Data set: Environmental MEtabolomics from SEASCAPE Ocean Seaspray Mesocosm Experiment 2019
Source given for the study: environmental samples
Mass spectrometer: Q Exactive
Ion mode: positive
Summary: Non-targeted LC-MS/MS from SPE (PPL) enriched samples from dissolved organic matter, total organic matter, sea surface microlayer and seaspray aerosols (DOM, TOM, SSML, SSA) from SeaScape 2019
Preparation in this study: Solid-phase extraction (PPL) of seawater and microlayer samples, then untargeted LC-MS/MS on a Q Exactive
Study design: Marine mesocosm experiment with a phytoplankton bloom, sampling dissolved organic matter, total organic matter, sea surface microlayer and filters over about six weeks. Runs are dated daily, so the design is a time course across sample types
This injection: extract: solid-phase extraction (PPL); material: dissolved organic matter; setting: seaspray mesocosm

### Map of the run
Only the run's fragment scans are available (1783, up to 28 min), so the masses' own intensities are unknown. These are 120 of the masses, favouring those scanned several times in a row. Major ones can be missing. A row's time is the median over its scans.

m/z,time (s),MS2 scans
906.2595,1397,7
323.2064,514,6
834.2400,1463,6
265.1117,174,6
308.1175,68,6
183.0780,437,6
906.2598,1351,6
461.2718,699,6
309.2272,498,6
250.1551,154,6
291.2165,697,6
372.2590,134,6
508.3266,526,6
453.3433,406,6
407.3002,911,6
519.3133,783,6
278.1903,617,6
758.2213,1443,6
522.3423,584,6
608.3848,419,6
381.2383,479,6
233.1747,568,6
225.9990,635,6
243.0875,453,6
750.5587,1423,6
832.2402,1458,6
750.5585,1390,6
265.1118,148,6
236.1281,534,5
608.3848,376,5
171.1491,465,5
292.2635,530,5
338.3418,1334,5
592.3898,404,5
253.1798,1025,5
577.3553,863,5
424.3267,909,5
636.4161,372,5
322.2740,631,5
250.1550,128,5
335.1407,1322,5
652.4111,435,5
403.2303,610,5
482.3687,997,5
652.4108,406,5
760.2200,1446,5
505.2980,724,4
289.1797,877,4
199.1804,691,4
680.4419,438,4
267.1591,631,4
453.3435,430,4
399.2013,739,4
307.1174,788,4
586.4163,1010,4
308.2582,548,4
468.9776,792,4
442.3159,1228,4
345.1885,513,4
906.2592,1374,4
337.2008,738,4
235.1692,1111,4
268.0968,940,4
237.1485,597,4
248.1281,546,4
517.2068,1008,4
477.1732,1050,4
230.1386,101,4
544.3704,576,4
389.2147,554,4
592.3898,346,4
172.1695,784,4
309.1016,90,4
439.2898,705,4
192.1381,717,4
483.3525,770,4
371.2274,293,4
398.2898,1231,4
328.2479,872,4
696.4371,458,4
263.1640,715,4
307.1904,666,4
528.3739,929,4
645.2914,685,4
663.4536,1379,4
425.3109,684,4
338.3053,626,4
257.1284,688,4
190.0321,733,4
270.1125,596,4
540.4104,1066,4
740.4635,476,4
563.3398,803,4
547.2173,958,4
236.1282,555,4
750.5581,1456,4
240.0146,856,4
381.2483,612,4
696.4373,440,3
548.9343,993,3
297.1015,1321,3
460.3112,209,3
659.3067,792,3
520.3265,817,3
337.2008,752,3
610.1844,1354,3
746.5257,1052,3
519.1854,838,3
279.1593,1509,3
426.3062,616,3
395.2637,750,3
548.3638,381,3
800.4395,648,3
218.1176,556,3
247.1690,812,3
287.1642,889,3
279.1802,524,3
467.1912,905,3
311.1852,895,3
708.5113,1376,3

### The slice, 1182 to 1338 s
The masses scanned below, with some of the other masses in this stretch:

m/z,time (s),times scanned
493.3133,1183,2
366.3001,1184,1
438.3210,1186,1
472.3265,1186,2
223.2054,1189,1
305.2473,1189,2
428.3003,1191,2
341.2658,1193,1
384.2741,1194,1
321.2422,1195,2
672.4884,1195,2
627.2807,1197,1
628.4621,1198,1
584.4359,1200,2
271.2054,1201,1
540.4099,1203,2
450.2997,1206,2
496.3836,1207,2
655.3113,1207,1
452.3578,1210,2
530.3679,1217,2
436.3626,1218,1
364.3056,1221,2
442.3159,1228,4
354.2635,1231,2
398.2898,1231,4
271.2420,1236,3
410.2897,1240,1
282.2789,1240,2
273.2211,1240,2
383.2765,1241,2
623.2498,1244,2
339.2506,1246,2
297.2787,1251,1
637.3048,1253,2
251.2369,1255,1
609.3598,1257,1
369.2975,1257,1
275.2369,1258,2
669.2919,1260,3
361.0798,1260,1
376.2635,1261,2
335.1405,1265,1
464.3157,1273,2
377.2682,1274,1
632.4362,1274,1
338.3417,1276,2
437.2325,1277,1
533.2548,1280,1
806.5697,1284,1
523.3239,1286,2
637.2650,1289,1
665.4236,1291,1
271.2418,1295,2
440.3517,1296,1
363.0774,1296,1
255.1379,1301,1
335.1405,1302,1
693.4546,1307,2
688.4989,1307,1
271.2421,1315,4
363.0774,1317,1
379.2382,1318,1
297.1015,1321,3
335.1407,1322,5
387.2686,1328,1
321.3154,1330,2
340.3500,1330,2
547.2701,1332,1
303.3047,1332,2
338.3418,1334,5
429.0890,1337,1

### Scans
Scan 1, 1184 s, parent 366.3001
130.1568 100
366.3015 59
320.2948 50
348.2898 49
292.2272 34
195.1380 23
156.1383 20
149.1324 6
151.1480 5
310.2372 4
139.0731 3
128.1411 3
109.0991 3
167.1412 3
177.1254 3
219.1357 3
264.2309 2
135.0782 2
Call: Ion C22H40NO3+, likely [M+H]+ of C22H39NO3; structure open.
Peaks: 149.1324 C11H17+; 151.1480 C11H19+; 156.1383 C9H18NO+; 195.1380 C12H19O2+ (loss of C10H21NO); 292.2272 C18H30NO2+ (loss of C4H10O); 320.2948 C21H38NO+ (loss of CH2O2); 348.2898 C22H38NO2+ (loss of H2O); 366.3015 C22H40NO3+ (precursor)

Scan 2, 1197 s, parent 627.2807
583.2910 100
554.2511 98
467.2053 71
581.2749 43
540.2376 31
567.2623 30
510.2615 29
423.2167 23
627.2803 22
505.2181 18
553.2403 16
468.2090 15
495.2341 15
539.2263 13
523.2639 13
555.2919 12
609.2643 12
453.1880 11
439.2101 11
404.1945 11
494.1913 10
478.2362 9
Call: Ion C35H39N4O7+, likely [M+H]+ of C35H38N4O7; structure open.
Peaks: 404.1945 C21H28N2O6+•; 439.2101 C26H31O6+ (loss of C9H8N4O); 453.1880 C24H27N3O6+•; 467.2053 C27H31O7+ (loss of C8H8N4); 478.2362 C32H32NO3+ (loss of C3H7N3O4); 494.1913 C26H28N3O7+ (loss of C9H11N); 540.2376 C33H34NO6+ (loss of C2H5N3O); 554.2511 C32H34N4O5+•; 581.2749 C34H37N4O5+ (loss of CH2O2); 583.2910 C34H39N4O5+ (loss of CO2); 627.2803 C35H39N4O7+ (precursor)

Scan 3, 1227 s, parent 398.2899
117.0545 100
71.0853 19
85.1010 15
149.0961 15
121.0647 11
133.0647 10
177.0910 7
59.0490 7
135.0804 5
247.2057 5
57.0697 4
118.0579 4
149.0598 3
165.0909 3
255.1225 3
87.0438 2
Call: Ion formula C22H40NO5+; adduct and structure open.
Peaks: 57.0697 C4H9+; 59.0490 C3H7O+; 71.0853 C5H11+; 85.1010 C6H13+; 117.0545 C5H9O3+; 121.0647 C8H9O+; 133.0647 C9H9O+; 135.0804 C9H11O+; 149.0961 C10H13O+; 177.0910 C11H13O2+; 247.2057 C17H27O+ (loss of C5H13NO4)

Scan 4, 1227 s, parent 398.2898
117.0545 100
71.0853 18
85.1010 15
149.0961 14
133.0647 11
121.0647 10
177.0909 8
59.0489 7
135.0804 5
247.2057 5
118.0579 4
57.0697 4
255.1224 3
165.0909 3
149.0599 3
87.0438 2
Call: Ion formula C22H40NO5+; adduct and structure open.
Peaks: 59.0489 C3H7O+; 71.0853 C5H11+; 85.1010 C6H13+; 117.0545 C5H9O3+; 121.0647 C8H9O+; 133.0647 C9H9O+; 135.0804 C9H11O+; 149.0961 C10H13O+; 177.0909 C11H13O2+; 247.2057 C17H27O+ (loss of C5H13NO4)

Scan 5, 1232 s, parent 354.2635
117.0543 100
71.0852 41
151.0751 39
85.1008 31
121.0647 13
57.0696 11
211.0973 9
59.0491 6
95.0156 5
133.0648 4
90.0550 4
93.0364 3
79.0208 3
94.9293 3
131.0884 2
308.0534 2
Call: Ion C20H36NO4+, likely [M+NH4]+ of C20H32O4; structure open.
Peaks: 57.0696 C4H9+; 59.0491 C3H7O+; 71.0852 C5H11+; 85.1008 C6H13+; 117.0543 C5H9O3+; 121.0647 C8H9O+; 133.0648 C9H9O+; 151.0751 C9H11O2+

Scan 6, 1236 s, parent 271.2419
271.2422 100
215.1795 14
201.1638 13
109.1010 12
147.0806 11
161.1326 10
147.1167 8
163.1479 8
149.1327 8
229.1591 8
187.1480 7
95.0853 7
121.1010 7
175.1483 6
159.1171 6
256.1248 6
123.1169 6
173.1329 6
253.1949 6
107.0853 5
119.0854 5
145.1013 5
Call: Ion formula C20H31+; adduct and structure open.
Peaks: 95.0853 C7H11+ (loss of C13H20); 107.0853 C8H11+ (loss of C12H20); 109.1010 C8H13+ (loss of C12H18); 119.0854 C9H11+ (loss of C11H20); 121.1010 C9H13+ (loss of C11H18); 123.1169 C9H15+ (loss of C11H16); 145.1013 C11H13+ (loss of C9H18); 147.1167 C11H15+ (loss of C9H16); 149.1327 C11H17+ (loss of C9H14); 159.1171 C12H15+ (loss of C8H16); 161.1326 C12H17+ (loss of C8H14); 163.1479 C12H19+ (loss of C8H12); 173.1329 C13H17+ (loss of C7H14); 175.1483 C13H19+ (loss of C7H12); 187.1480 C14H19+ (loss of C6H12); 201.1638 C15H21+ (loss of C5H10); 215.1795 C16H23+ (loss of C4H8); 271.2422 C20H31+ (precursor)

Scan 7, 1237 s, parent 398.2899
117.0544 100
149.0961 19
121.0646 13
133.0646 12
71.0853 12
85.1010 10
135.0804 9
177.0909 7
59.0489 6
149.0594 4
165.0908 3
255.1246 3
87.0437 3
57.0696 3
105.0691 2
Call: Ion C22H40NO5+, likely [M+NH4]+ of C22H36O5; structure open.
Peaks: 59.0489 C3H7O+; 71.0853 C5H11+; 85.1010 C6H13+; 117.0544 C5H9O3+; 121.0646 C8H9O+; 133.0646 C9H9O+; 135.0804 C9H11O+; 149.0961 C10H13O+; 177.0909 C11H13O2+

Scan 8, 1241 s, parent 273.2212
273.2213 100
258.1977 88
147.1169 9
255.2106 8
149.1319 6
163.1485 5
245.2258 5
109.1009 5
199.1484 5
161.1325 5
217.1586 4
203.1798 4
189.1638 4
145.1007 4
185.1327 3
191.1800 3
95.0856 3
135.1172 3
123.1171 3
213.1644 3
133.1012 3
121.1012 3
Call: Tentative composition C19H29O+.
Peaks: 109.1009 C8H13+ (loss of C11H16O); 145.1007 C11H13+ (loss of C8H16O); 147.1169 C11H15+ (loss of C8H14O); 149.1319 C11H17+ (loss of C8H12O); 161.1325 C12H17+ (loss of C7H12O); 163.1485 C12H19+ (loss of C7H10O); 189.1638 C14H21+ (loss of C5H8O); 199.1484 C15H19+ (loss of C4H10O); 203.1798 C15H23+ (loss of C4H6O); 217.1586 C15H21O+ (loss of C4H8); 245.2258 C18H29+ (loss of CO); 255.2106 C19H27+ (loss of H2O); 258.1977 C18H26O+•; 273.2213 C19H29O+ (precursor)

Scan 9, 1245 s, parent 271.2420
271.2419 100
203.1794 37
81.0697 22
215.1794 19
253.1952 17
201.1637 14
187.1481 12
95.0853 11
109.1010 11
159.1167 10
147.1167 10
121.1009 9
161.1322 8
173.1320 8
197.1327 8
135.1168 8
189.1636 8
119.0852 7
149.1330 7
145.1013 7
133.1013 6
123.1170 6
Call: Ion formula C20H31+; adduct and structure open.
Peaks: 81.0697 C6H9+ (loss of C14H22); 95.0853 C7H11+ (loss of C13H20); 109.1010 C8H13+ (loss of C12H18); 119.0852 C9H11+ (loss of C11H20); 121.1009 C9H13+ (loss of C11H18); 123.1170 C9H15+ (loss of C11H16); 133.1013 C10H13+ (loss of C10H18); 135.1168 C10H15+ (loss of C10H16); 145.1013 C11H13+ (loss of C9H18); 147.1167 C11H15+ (loss of C9H16); 149.1330 C11H17+ (loss of C9H14); 159.1167 C12H15+ (loss of C8H16); 161.1322 C12H17+ (loss of C8H14); 173.1320 C13H17+ (loss of C7H14); 187.1481 C14H19+ (loss of C6H12); 189.1636 C14H21+ (loss of C6H10); 201.1637 C15H21+ (loss of C5H10); 203.1794 C15H23+ (loss of C5H8); 215.1794 C16H23+ (loss of C4H8); 271.2419 C20H31+ (precursor)

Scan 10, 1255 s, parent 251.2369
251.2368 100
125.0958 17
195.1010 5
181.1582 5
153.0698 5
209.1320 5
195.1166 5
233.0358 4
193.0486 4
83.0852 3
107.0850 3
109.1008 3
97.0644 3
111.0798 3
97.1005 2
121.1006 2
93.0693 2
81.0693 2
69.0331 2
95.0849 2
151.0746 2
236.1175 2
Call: Ion formula C17H31O+; adduct and structure open.
Peaks: 69.0331 C4H5O+ (loss of C13H26); 81.0693 C6H9+ (loss of C11H22O); 83.0852 C6H11+ (loss of C11H20O); 93.0693 C7H9+ (loss of C10H22O); 95.0849 C7H11+ (loss of C10H20O); 97.0644 C6H9O+ (loss of C11H22); 97.1005 C7H13+ (loss of C10H18O); 107.0850 C8H11+ (loss of C9H20O); 109.1008 C8H13+ (loss of C9H18O); 111.0798 C7H11O+ (loss of C10H20); 121.1006 C9H13+ (loss of C8H18O); 125.0958 C8H13O+ (loss of C9H18); 181.1582 C12H21O+ (loss of C5H10); 251.2368 C17H31O+ (precursor)

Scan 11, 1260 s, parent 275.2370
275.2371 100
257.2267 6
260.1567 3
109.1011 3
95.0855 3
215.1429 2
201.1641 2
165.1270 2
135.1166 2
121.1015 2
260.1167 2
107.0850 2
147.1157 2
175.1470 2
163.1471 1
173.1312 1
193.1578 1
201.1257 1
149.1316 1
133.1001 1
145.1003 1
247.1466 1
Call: Ion formula C19H31O+; adduct and structure open.
Peaks: 95.0855 C7H11+ (loss of C12H20O); 107.0850 C8H11+ (loss of C11H20O); 109.1011 C8H13+ (loss of C11H18O); 121.1015 C9H13+ (loss of C10H18O); 133.1001 C10H13+ (loss of C9H18O); 135.1166 C10H15+ (loss of C9H16O); 145.1003 C11H13+ (loss of C8H18O); 147.1157 C11H15+ (loss of C8H16O); 149.1316 C11H17+ (loss of C8H14O); 163.1471 C12H19+ (loss of C7H12O); 165.1270 C11H17O+ (loss of C8H14); 175.1470 C13H19+ (loss of C6H12O); 193.1578 C13H21O+ (loss of C6H10); 201.1641 C15H21+ (loss of C4H10O); 257.2267 C19H29+ (loss of H2O); 275.2371 C19H31O+ (precursor)

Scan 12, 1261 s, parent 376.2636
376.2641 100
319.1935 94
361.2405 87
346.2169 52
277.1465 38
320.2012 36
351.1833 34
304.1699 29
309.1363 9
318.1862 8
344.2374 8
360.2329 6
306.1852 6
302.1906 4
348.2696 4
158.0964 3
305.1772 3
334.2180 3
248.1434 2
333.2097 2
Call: Ion formula C26H34NO+; adduct and structure open.
Peaks: 277.1465 C19H19NO+•; 302.1906 C22H24N+ (loss of C4H10O); 304.1699 C21H22NO+ (loss of C5H12); 306.1852 C21H24NO+ (loss of C5H10); 319.1935 C22H25NO+•; 320.2012 C22H26NO+ (loss of C4H8); 344.2374 C25H30N+ (loss of CH4O); 346.2169 C24H28NO+ (loss of C2H6); 360.2329 C25H30NO+ (loss of CH4); 361.2405 C25H31NO+•; 376.2641 C26H34NO+ (precursor)

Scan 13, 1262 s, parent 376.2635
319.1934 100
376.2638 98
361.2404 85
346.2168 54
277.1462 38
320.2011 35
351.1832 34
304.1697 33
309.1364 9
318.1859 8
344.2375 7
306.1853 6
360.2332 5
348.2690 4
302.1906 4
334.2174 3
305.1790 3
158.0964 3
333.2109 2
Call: Ion formula C26H34NO+; adduct and structure open.
Peaks: 277.1462 C19H19NO+•; 304.1697 C21H22NO+ (loss of C5H12); 306.1853 C21H24NO+ (loss of C5H10); 318.1859 C22H24NO+ (loss of C4H10); 319.1934 C22H25NO+•; 320.2011 C22H26NO+ (loss of C4H8); 344.2375 C25H30N+ (loss of CH4O); 346.2168 C24H28NO+ (loss of C2H6); 348.2690 C25H34N+ (loss of CO); 361.2404 C25H31NO+•; 376.2638 C26H34NO+ (precursor)

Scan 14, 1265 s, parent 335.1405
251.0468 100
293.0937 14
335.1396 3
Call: Ion C18H24O4P+, likely [M+H]+ of C18H23O4P; structure open.
Peaks: 251.0468 C12H12O4P+ (loss of C6H12); 293.0937 C15H18O4P+ (loss of C3H6); 335.1396 C18H24O4P+ (precursor)
Possible structures for C18H23O4P [M+H]+ (probability): bis(2-propan-2-ylphenyl) hydrogen phosphate, CC(C)c1ccccc1OP(=O)(O)Oc1ccccc1C(C)C: 0.06; bis(4-propan-2-ylphenyl) hydrogen phosphate, CC(C)c1ccc(OP(=O)(O)Oc2ccc(C(C)C)cc2)cc1: 0.06; bis(3-propan-2-ylphenyl) hydrogen phosphate, CC(C)c1cccc(OP(=O)(O)Oc2cccc(C(C)C)c2)c1: 0.06; not listed: 0.82

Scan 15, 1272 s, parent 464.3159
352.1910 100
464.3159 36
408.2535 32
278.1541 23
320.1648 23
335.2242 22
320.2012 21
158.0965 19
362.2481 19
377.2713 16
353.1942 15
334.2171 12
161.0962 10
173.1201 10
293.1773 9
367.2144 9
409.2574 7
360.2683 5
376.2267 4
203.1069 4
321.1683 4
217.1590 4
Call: Ion formula C30H42NO3+; adduct and structure open.
Peaks: 158.0965 C11H12N+; 161.0962 C11H13O+; 203.1069 C13H15O2+; 278.1541 C19H20NO+ (loss of C11H22O2); 320.1648 C21H22NO2+ (loss of C9H20O); 320.2012 C22H26NO+ (loss of C8H16O2); 334.2171 C23H28NO+ (loss of C7H14O2); 335.2242 C23H29NO+•; 352.1910 C22H26NO3+ (loss of C8H16); 360.2683 C26H34N+ (loss of C4H8O3); 362.2481 C25H32NO+ (loss of C5H10O2); 376.2267 C25H30NO2+ (loss of C5H12O); 377.2713 C26H35NO+•; 408.2535 C26H34NO3+ (loss of C4H8); 464.3159 C30H42NO3+ (precursor)

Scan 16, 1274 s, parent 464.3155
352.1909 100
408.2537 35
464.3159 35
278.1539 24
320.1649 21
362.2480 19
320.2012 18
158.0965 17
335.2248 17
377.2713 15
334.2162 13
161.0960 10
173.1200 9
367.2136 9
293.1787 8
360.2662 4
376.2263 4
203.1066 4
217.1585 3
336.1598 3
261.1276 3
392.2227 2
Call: Ion formula C30H42NO3+; adduct and structure open.
Peaks: 158.0965 C11H12N+; 161.0960 C11H13O+; 203.1066 C13H15O2+; 278.1539 C19H20NO+ (loss of C11H22O2); 320.1649 C21H22NO2+ (loss of C9H20O); 320.2012 C22H26NO+ (loss of C8H16O2); 334.2162 C23H28NO+ (loss of C7H14O2); 335.2248 C23H29NO+•; 352.1909 C22H26NO3+ (loss of C8H16); 362.2480 C25H32NO+ (loss of C5H10O2); 376.2263 C25H30NO2+ (loss of C5H12O); 377.2713 C26H35NO+•; 408.2537 C26H34NO3+ (loss of C4H8); 464.3159 C30H42NO3+ (precursor)

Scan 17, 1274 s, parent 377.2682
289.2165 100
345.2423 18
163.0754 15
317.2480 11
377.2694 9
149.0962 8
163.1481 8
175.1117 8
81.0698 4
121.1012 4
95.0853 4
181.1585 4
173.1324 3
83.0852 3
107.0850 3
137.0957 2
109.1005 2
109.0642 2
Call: Ion formula C23H37O4+; adduct and structure open.
Peaks: 81.0698 C6H9+; 121.1012 C9H13+; 149.0962 C10H13O+; 163.0754 C10H11O2+; 163.1481 C12H19+; 175.1117 C12H15O+; 289.2165 C19H29O2+ (loss of C4H8O2); 317.2480 C21H33O2+ (loss of C2H4O2); 345.2423 C22H33O3+ (loss of CH4O); 377.2694 C23H37O4+ (precursor)

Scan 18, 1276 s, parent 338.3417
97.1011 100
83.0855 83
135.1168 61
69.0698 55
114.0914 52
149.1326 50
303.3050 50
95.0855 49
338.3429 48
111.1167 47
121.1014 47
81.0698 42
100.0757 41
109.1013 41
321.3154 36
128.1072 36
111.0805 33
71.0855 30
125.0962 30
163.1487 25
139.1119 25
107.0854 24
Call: C22H43NO, seen as [M+H]+: FA 22:1 amide. The chain is known only by its carbons and double bonds.
Peaks: 69.0698 C5H9+; 71.0855 C5H11+; 81.0698 C6H9+; 83.0855 C6H11+; 95.0855 C7H11+; 97.1011 C7H13+; 100.0757 C5H10NO+; 107.0854 C8H11+; 109.1013 C8H13+; 111.0805 C7H11O+; 111.1167 C8H15+; 114.0914 C6H12NO+; 121.1014 C9H13+; 125.0962 C8H13O+; 128.1072 C7H14NO+; 135.1168 C10H15+; 139.1119 C9H15O+ (loss of C13H29N); 149.1326 C11H17+; 163.1487 C12H19+; 303.3050 C22H39+ (loss of H2O + NH3); 321.3154 C22H41O+ (loss of NH3); 338.3429 C22H44NO+ (precursor)

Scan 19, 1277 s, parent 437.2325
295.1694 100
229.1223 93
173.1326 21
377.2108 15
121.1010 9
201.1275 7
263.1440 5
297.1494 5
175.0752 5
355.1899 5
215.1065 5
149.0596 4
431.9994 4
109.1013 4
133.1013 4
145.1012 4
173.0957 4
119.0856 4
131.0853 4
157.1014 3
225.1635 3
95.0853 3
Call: Tentative composition C27H33O5+.
Peaks: 109.1013 C8H13+; 121.1010 C9H13+; 133.1013 C10H13+; 145.1012 C11H13+; 149.0596 C9H9O2+; 173.0957 C12H13O+; 173.1326 C13H17+; 175.0752 C11H11O2+; 201.1275 C14H17O+; 215.1065 C14H15O2+; 229.1223 C15H17O2+; 295.1694 C20H23O2+ (loss of C7H10O3); 355.1899 C22H27O4+ (loss of C5H6O); 377.2108 C25H29O3+ (loss of C2H4O2)

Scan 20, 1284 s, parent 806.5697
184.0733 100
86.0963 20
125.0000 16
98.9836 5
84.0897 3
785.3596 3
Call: Fragments are those of a phosphatidylcholine. Mass fits PC 38:6, C46H80NO8P, as [M+H]+. Sum composition; the individual chains are not resolved.
Peaks: 86.0963 C5H12N+; 98.9836 H4O4P+; 125.0000 C2H6O4P+; 184.0733 C5H15NO4P+

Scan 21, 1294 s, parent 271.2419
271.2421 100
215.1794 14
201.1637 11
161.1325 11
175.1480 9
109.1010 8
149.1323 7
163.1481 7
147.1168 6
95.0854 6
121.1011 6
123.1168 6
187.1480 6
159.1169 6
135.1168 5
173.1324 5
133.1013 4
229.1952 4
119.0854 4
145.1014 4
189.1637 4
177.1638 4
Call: Ion formula C20H31+; adduct and structure open.
Peaks: 95.0854 C7H11+ (loss of C13H20); 109.1010 C8H13+ (loss of C12H18); 119.0854 C9H11+ (loss of C11H20); 121.1011 C9H13+ (loss of C11H18); 123.1168 C9H15+ (loss of C11H16); 133.1013 C10H13+ (loss of C10H18); 135.1168 C10H15+ (loss of C10H16); 145.1014 C11H13+ (loss of C9H18); 147.1168 C11H15+ (loss of C9H16); 149.1323 C11H17+ (loss of C9H14); 159.1169 C12H15+ (loss of C8H16); 161.1325 C12H17+ (loss of C8H14); 163.1481 C12H19+ (loss of C8H12); 173.1324 C13H17+ (loss of C7H14); 175.1480 C13H19+ (loss of C7H12); 177.1638 C13H21+ (loss of C7H10); 187.1480 C14H19+ (loss of C6H12); 189.1637 C14H21+ (loss of C6H10); 201.1637 C15H21+ (loss of C5H10); 215.1794 C16H23+ (loss of C4H8); 229.1952 C17H25+ (loss of C3H6); 271.2421 C20H31+ (precursor)

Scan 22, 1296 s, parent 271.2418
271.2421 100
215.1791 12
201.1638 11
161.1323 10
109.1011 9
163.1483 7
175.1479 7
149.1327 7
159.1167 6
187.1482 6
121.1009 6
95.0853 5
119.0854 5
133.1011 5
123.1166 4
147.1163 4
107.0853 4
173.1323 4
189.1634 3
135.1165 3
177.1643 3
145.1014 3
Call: Ion formula C20H31+; adduct and structure open.
Peaks: 95.0853 C7H11+ (loss of C13H20); 107.0853 C8H11+ (loss of C12H20); 109.1011 C8H13+ (loss of C12H18); 119.0854 C9H11+ (loss of C11H20); 121.1009 C9H13+ (loss of C11H18); 123.1166 C9H15+ (loss of C11H16); 133.1011 C10H13+ (loss of C10H18); 135.1165 C10H15+ (loss of C10H16); 145.1014 C11H13+ (loss of C9H18); 147.1163 C11H15+ (loss of C9H16); 149.1327 C11H17+ (loss of C9H14); 159.1167 C12H15+ (loss of C8H16); 161.1323 C12H17+ (loss of C8H14); 163.1483 C12H19+ (loss of C8H12); 173.1323 C13H17+ (loss of C7H14); 175.1479 C13H19+ (loss of C7H12); 177.1643 C13H21+ (loss of C7H10); 187.1482 C14H19+ (loss of C6H12); 189.1634 C14H21+ (loss of C6H10); 201.1638 C15H21+ (loss of C5H10); 215.1791 C16H23+ (loss of C4H8); 271.2421 C20H31+ (precursor)

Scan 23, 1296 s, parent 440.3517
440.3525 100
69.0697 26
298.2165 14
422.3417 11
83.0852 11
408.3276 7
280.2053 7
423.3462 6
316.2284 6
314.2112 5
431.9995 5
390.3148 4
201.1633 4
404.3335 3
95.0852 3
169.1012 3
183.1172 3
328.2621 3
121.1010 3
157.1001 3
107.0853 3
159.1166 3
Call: Ion formula C29H46NO2+; adduct and structure open.
Peaks: 69.0697 C5H9+; 83.0852 C6H11+; 95.0852 C7H11+; 107.0853 C8H11+; 121.1010 C9H13+; 157.1001 C12H13+; 159.1166 C12H15+; 169.1012 C13H13+; 183.1172 C14H15+; 201.1633 C15H21+; 280.2053 C20H26N+ (loss of C9H20O2); 298.2165 C20H28NO+ (loss of C9H18O); 314.2112 C20H28NO2+ (loss of C9H18); 328.2621 C22H34NO+ (loss of C7H12O); 390.3148 C28H40N+; 422.3417 C29H44NO+ (loss of H2O); 440.3525 C29H46NO2+ (precursor)

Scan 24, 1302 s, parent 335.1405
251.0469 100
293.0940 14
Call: Ion C18H24O4P+, likely [M+H]+ of C18H23O4P; structure open.
Peaks: 251.0469 C12H12O4P+ (loss of C6H12); 293.0940 C15H18O4P+ (loss of C3H6)
Possible structures for C18H23O4P [M+H]+ (probability): bis(2-propan-2-ylphenyl) hydrogen phosphate, CC(C)c1ccccc1OP(=O)(O)Oc1ccccc1C(C)C: 0.06; bis(4-propan-2-ylphenyl) hydrogen phosphate, CC(C)c1ccc(OP(=O)(O)Oc2ccc(C(C)C)cc2)cc1: 0.06; bis(3-propan-2-ylphenyl) hydrogen phosphate, CC(C)c1cccc(OP(=O)(O)Oc2cccc(C(C)C)c2)c1: 0.06; not listed: 0.82

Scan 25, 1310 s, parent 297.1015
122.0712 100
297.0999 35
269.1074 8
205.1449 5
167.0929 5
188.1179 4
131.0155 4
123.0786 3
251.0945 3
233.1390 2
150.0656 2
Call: Ion formula C12H17N4O3S+; adduct and structure open.
Peaks: 122.0712 C6H8N3+ (loss of C6H9NO3S); 167.0929 C7H11N4O+ (loss of C5H6O2S); 188.1179 C11H14N3+ (loss of CH3NO3S); 205.1449 C11H17N4+ (loss of CO3S); 297.0999 C12H17N4O3S+ (precursor)

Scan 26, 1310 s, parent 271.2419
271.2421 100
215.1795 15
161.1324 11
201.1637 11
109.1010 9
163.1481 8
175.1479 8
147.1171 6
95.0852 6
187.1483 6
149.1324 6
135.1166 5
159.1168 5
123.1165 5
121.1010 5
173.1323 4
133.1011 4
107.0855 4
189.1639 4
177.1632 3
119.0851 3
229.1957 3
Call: Ion formula C20H31+; adduct and structure open.
Peaks: 95.0852 C7H11+ (loss of C13H20); 107.0855 C8H11+ (loss of C12H20); 109.1010 C8H13+ (loss of C12H18); 119.0851 C9H11+ (loss of C11H20); 121.1010 C9H13+ (loss of C11H18); 123.1165 C9H15+ (loss of C11H16); 133.1011 C10H13+ (loss of C10H18); 135.1166 C10H15+ (loss of C10H16); 147.1171 C11H15+ (loss of C9H16); 149.1324 C11H17+ (loss of C9H14); 159.1168 C12H15+ (loss of C8H16); 161.1324 C12H17+ (loss of C8H14); 163.1481 C12H19+ (loss of C8H12); 173.1323 C13H17+ (loss of C7H14); 175.1479 C13H19+ (loss of C7H12); 177.1632 C13H21+ (loss of C7H10); 187.1483 C14H19+ (loss of C6H12); 189.1639 C14H21+ (loss of C6H10); 201.1637 C15H21+ (loss of C5H10); 215.1795 C16H23+ (loss of C4H8); 229.1957 C17H25+ (loss of C3H6); 271.2421 C20H31+ (precursor)

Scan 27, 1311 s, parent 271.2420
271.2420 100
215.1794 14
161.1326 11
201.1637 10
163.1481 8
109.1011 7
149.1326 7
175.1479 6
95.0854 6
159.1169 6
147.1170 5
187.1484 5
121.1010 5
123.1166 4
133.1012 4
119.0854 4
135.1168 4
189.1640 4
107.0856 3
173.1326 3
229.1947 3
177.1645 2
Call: Ion formula C20H31+; adduct and structure open.
Peaks: 95.0854 C7H11+ (loss of C13H20); 107.0856 C8H11+ (loss of C12H20); 109.1011 C8H13+ (loss of C12H18); 119.0854 C9H11+ (loss of C11H20); 121.1010 C9H13+ (loss of C11H18); 123.1166 C9H15+ (loss of C11H16); 133.1012 C10H13+ (loss of C10H18); 135.1168 C10H15+ (loss of C10H16); 147.1170 C11H15+ (loss of C9H16); 149.1326 C11H17+ (loss of C9H14); 159.1169 C12H15+ (loss of C8H16); 161.1326 C12H17+ (loss of C8H14); 163.1481 C12H19+ (loss of C8H12); 173.1326 C13H17+ (loss of C7H14); 175.1479 C13H19+ (loss of C7H12); 177.1645 C13H21+ (loss of C7H10); 187.1484 C14H19+ (loss of C6H12); 189.1640 C14H21+ (loss of C6H10); 201.1637 C15H21+ (loss of C5H10); 215.1794 C16H23+ (loss of C4H8); 229.1947 C17H25+ (loss of C3H6); 271.2420 C20H31+ (precursor)

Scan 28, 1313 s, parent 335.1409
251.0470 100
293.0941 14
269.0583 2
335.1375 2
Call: Ion C18H24O4P+, likely [M+H]+ of C18H23O4P; structure open.
Peaks: 251.0470 C12H12O4P+ (loss of C6H12); 293.0941 C15H18O4P+ (loss of C3H6); 335.1375 C18H24O4P+ (precursor)
Possible structures for C18H23O4P [M+H]+ (probability): bis(2-propan-2-ylphenyl) hydrogen phosphate, CC(C)c1ccccc1OP(=O)(O)Oc1ccccc1C(C)C: 0.06; bis(4-propan-2-ylphenyl) hydrogen phosphate, CC(C)c1ccc(OP(=O)(O)Oc2ccc(C(C)C)cc2)cc1: 0.06; bis(3-propan-2-ylphenyl) hydrogen phosphate, CC(C)c1cccc(OP(=O)(O)Oc2cccc(C(C)C)c2)c1: 0.06; not listed: 0.82

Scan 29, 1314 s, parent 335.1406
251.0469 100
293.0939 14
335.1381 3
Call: Ion C18H24O4P+, likely [M+H]+ of C18H23O4P; structure open.
Peaks: 251.0469 C12H12O4P+ (loss of C6H12); 293.0939 C15H18O4P+ (loss of C3H6); 335.1381 C18H24O4P+ (precursor)
Possible structures for C18H23O4P [M+H]+ (probability): bis(2-propan-2-ylphenyl) hydrogen phosphate, CC(C)c1ccccc1OP(=O)(O)Oc1ccccc1C(C)C: 0.06; bis(4-propan-2-ylphenyl) hydrogen phosphate, CC(C)c1ccc(OP(=O)(O)Oc2ccc(C(C)C)cc2)cc1: 0.06; bis(3-propan-2-ylphenyl) hydrogen phosphate, CC(C)c1cccc(OP(=O)(O)Oc2cccc(C(C)C)c2)c1: 0.06; not listed: 0.82

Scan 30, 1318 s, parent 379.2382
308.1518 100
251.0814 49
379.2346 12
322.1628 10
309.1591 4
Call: Ion C24H31N2O2+, likely [M+H]+ of C24H30N2O2; structure open. Class: Anthracenes.
Peaks: 251.0814 C15H11N2O2+ (loss of C9H20); 308.1518 C19H20N2O2+•; 309.1591 C19H21N2O2+ (loss of C5H10); 379.2346 C24H31N2O2+ (precursor)
Possible structures for C24H30N2O2 [M+H]+ (probability): 1,4-bis(pentylamino)anthracene-9,10-dione, CCCCCNc1ccc(NCCCCC)c2c1C(=O)c1ccccc1C2=O: 0.51; 1,4-bis(3-methylbutylamino)anthracene-9,10-dione, CC(C)CCNc1ccc(NCCC(C)C)c2c1C(=O)c1ccccc1C2=O: 0.10; not listed: 0.39

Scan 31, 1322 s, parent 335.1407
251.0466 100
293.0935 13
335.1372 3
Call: Ion C18H24O4P+, likely [M+H]+ of C18H23O4P; structure open.
Peaks: 251.0466 C12H12O4P+ (loss of C6H12); 293.0935 C15H18O4P+ (loss of C3H6); 335.1372 C18H24O4P+ (precursor)
Possible structures for C18H23O4P [M+H]+ (probability): bis(2-propan-2-ylphenyl) hydrogen phosphate, CC(C)c1ccccc1OP(=O)(O)Oc1ccccc1C(C)C: 0.06; bis(4-propan-2-ylphenyl) hydrogen phosphate, CC(C)c1ccc(OP(=O)(O)Oc2ccc(C(C)C)cc2)cc1: 0.06; bis(3-propan-2-ylphenyl) hydrogen phosphate, CC(C)c1cccc(OP(=O)(O)Oc2cccc(C(C)C)c2)c1: 0.06; not listed: 0.82

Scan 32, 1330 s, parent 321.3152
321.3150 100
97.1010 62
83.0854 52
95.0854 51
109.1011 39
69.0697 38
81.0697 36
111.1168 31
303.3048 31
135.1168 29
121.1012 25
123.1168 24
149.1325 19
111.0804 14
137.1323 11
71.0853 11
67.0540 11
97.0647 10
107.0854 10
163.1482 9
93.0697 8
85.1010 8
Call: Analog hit: FA 18:1 | [M+H-H2O]+ | delta +56.0626 | +C4H8. That gives C22H41O+. Likely change: C4H8 more (longer chain).
Peaks: 67.0540 C5H7+; 69.0697 C5H9+; 71.0853 C5H11+; 81.0697 C6H9+; 83.0854 C6H11+; 85.1010 C6H13+; 93.0697 C7H9+; 95.0854 C7H11+; 97.0647 C6H9O+; 97.1010 C7H13+; 107.0854 C8H11+; 109.1011 C8H13+; 111.0804 C7H11O+; 111.1168 C8H15+; 121.1012 C9H13+; 123.1168 C9H15+ (loss of C13H26O); 135.1168 C10H15+ (loss of C12H26O); 137.1323 C10H17+ (loss of C12H24O); 149.1325 C11H17+ (loss of C11H24O); 163.1482 C12H19+ (loss of C10H22O); 303.3048 C22H39+ (loss of H2O); 321.3150 C22H41O+ (precursor)

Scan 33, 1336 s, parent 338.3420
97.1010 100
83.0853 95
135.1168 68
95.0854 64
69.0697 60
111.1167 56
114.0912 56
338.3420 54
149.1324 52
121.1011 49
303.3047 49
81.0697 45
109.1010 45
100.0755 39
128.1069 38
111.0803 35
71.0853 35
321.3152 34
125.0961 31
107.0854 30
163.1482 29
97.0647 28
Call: FA 22:1 amide, C22H43NO, [M+H]+ (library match).
Peaks: 69.0697 C5H9+; 71.0853 C5H11+; 81.0697 C6H9+; 83.0853 C6H11+; 95.0854 C7H11+; 97.0647 C6H9O+; 97.1010 C7H13+; 100.0755 C5H10NO+; 107.0854 C8H11+; 109.1010 C8H13+; 111.0803 C7H11O+; 111.1167 C8H15+; 114.0912 C6H12NO+; 121.1011 C9H13+; 125.0961 C8H13O+; 128.1069 C7H14NO+; 135.1168 C10H15+; 149.1324 C11H17+; 163.1482 C12H19+; 303.3047 C22H39+ (loss of H2O + NH3); 321.3152 C22H41O+ (loss of NH3); 338.3420 C22H44NO+ (precursor)

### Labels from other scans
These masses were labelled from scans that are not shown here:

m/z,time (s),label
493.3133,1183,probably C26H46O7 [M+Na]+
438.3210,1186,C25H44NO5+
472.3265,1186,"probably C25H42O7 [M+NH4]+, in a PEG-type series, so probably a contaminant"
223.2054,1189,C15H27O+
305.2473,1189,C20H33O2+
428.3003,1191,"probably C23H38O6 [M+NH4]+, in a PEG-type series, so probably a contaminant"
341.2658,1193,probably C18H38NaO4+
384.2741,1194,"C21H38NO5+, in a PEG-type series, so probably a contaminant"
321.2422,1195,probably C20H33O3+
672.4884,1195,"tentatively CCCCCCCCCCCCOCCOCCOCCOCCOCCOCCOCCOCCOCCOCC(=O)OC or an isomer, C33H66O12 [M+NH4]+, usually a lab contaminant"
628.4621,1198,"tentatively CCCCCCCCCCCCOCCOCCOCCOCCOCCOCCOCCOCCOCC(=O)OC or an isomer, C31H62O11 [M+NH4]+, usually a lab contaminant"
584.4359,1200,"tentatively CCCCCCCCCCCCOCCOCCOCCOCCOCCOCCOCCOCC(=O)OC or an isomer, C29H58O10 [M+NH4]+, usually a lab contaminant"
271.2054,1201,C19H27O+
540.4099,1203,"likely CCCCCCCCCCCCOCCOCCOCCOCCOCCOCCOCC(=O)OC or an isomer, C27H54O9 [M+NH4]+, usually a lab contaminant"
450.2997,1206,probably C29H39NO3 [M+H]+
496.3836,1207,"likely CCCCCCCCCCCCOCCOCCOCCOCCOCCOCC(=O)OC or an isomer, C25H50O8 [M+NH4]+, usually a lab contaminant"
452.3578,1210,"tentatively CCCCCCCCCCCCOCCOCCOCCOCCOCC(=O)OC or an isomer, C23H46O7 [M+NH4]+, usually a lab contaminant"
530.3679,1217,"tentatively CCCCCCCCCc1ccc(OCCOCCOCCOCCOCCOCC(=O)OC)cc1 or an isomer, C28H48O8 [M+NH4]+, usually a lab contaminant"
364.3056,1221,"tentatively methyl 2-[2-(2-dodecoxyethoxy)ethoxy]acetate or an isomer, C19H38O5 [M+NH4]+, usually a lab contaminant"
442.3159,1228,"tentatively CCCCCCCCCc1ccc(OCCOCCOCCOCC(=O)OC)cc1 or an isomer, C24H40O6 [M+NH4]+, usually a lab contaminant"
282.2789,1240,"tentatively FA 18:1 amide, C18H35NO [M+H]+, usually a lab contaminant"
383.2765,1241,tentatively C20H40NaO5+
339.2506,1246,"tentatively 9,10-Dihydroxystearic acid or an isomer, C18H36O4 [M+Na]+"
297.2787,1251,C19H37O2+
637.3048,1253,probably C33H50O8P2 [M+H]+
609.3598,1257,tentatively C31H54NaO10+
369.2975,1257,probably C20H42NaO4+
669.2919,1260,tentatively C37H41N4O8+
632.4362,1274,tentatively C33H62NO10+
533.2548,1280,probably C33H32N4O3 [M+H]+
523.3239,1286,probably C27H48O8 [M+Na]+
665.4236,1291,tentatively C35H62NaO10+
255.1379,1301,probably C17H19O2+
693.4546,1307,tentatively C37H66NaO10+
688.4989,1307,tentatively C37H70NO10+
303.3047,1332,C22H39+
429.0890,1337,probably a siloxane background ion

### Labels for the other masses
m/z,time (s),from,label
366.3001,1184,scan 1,probably C22H39NO3 [M+H]+
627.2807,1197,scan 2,probably C35H38N4O7 [M+H]+
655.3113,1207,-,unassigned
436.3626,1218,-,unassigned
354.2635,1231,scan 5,probably C20H32O4 [M+NH4]+
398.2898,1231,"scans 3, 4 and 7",probably C22H36O5 [M+NH4]+
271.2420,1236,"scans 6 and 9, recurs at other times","C20H31+ (perhaps background, or a peak's tail)"
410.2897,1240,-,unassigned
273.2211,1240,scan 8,tentatively C19H29O+
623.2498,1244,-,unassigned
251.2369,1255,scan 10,C17H31O+
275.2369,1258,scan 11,C19H31O+
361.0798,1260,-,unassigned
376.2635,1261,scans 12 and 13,C26H34NO+
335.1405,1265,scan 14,probably C18H23O4P [M+H]+
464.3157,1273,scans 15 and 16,C30H42NO3+
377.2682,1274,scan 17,C23H37O4+
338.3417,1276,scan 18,"putatively FA 22:1 amide, C22H43NO [M+H]+, usually a lab contaminant"
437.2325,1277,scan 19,tentatively C27H33O5+
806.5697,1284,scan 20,"PC 38:6, C46H80NO8P [M+H]+"
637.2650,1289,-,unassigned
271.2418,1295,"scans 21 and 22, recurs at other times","C20H31+ (perhaps background, or a peak's tail)"
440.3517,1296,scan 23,C29H46NO2+
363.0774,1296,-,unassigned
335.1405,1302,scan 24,probably C18H23O4P [M+H]+
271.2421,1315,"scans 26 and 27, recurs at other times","C20H31+ (perhaps background, or a peak's tail)"
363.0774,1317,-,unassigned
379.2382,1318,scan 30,probably C24H30N2O2 [M+H]+
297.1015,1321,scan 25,C12H17N4O3S+
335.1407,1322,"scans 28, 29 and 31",probably C18H23O4P [M+H]+
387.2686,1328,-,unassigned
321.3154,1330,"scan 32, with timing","probably [M+H-NH3]+ of the molecule that gives 338.3418 (putatively FA 22:1 amide), usually a lab contaminant"
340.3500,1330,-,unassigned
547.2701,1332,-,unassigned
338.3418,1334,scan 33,"putatively FA 22:1 amide, C22H43NO [M+H]+, usually a lab contaminant"

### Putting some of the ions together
- At 1334 s, 2 masses probably come from one molecule, putatively FA 22:1 amide (C22H43NO), usually a lab contaminant: 338.3418 [M+H]+ and 321.3154 [M+H-NH3]+.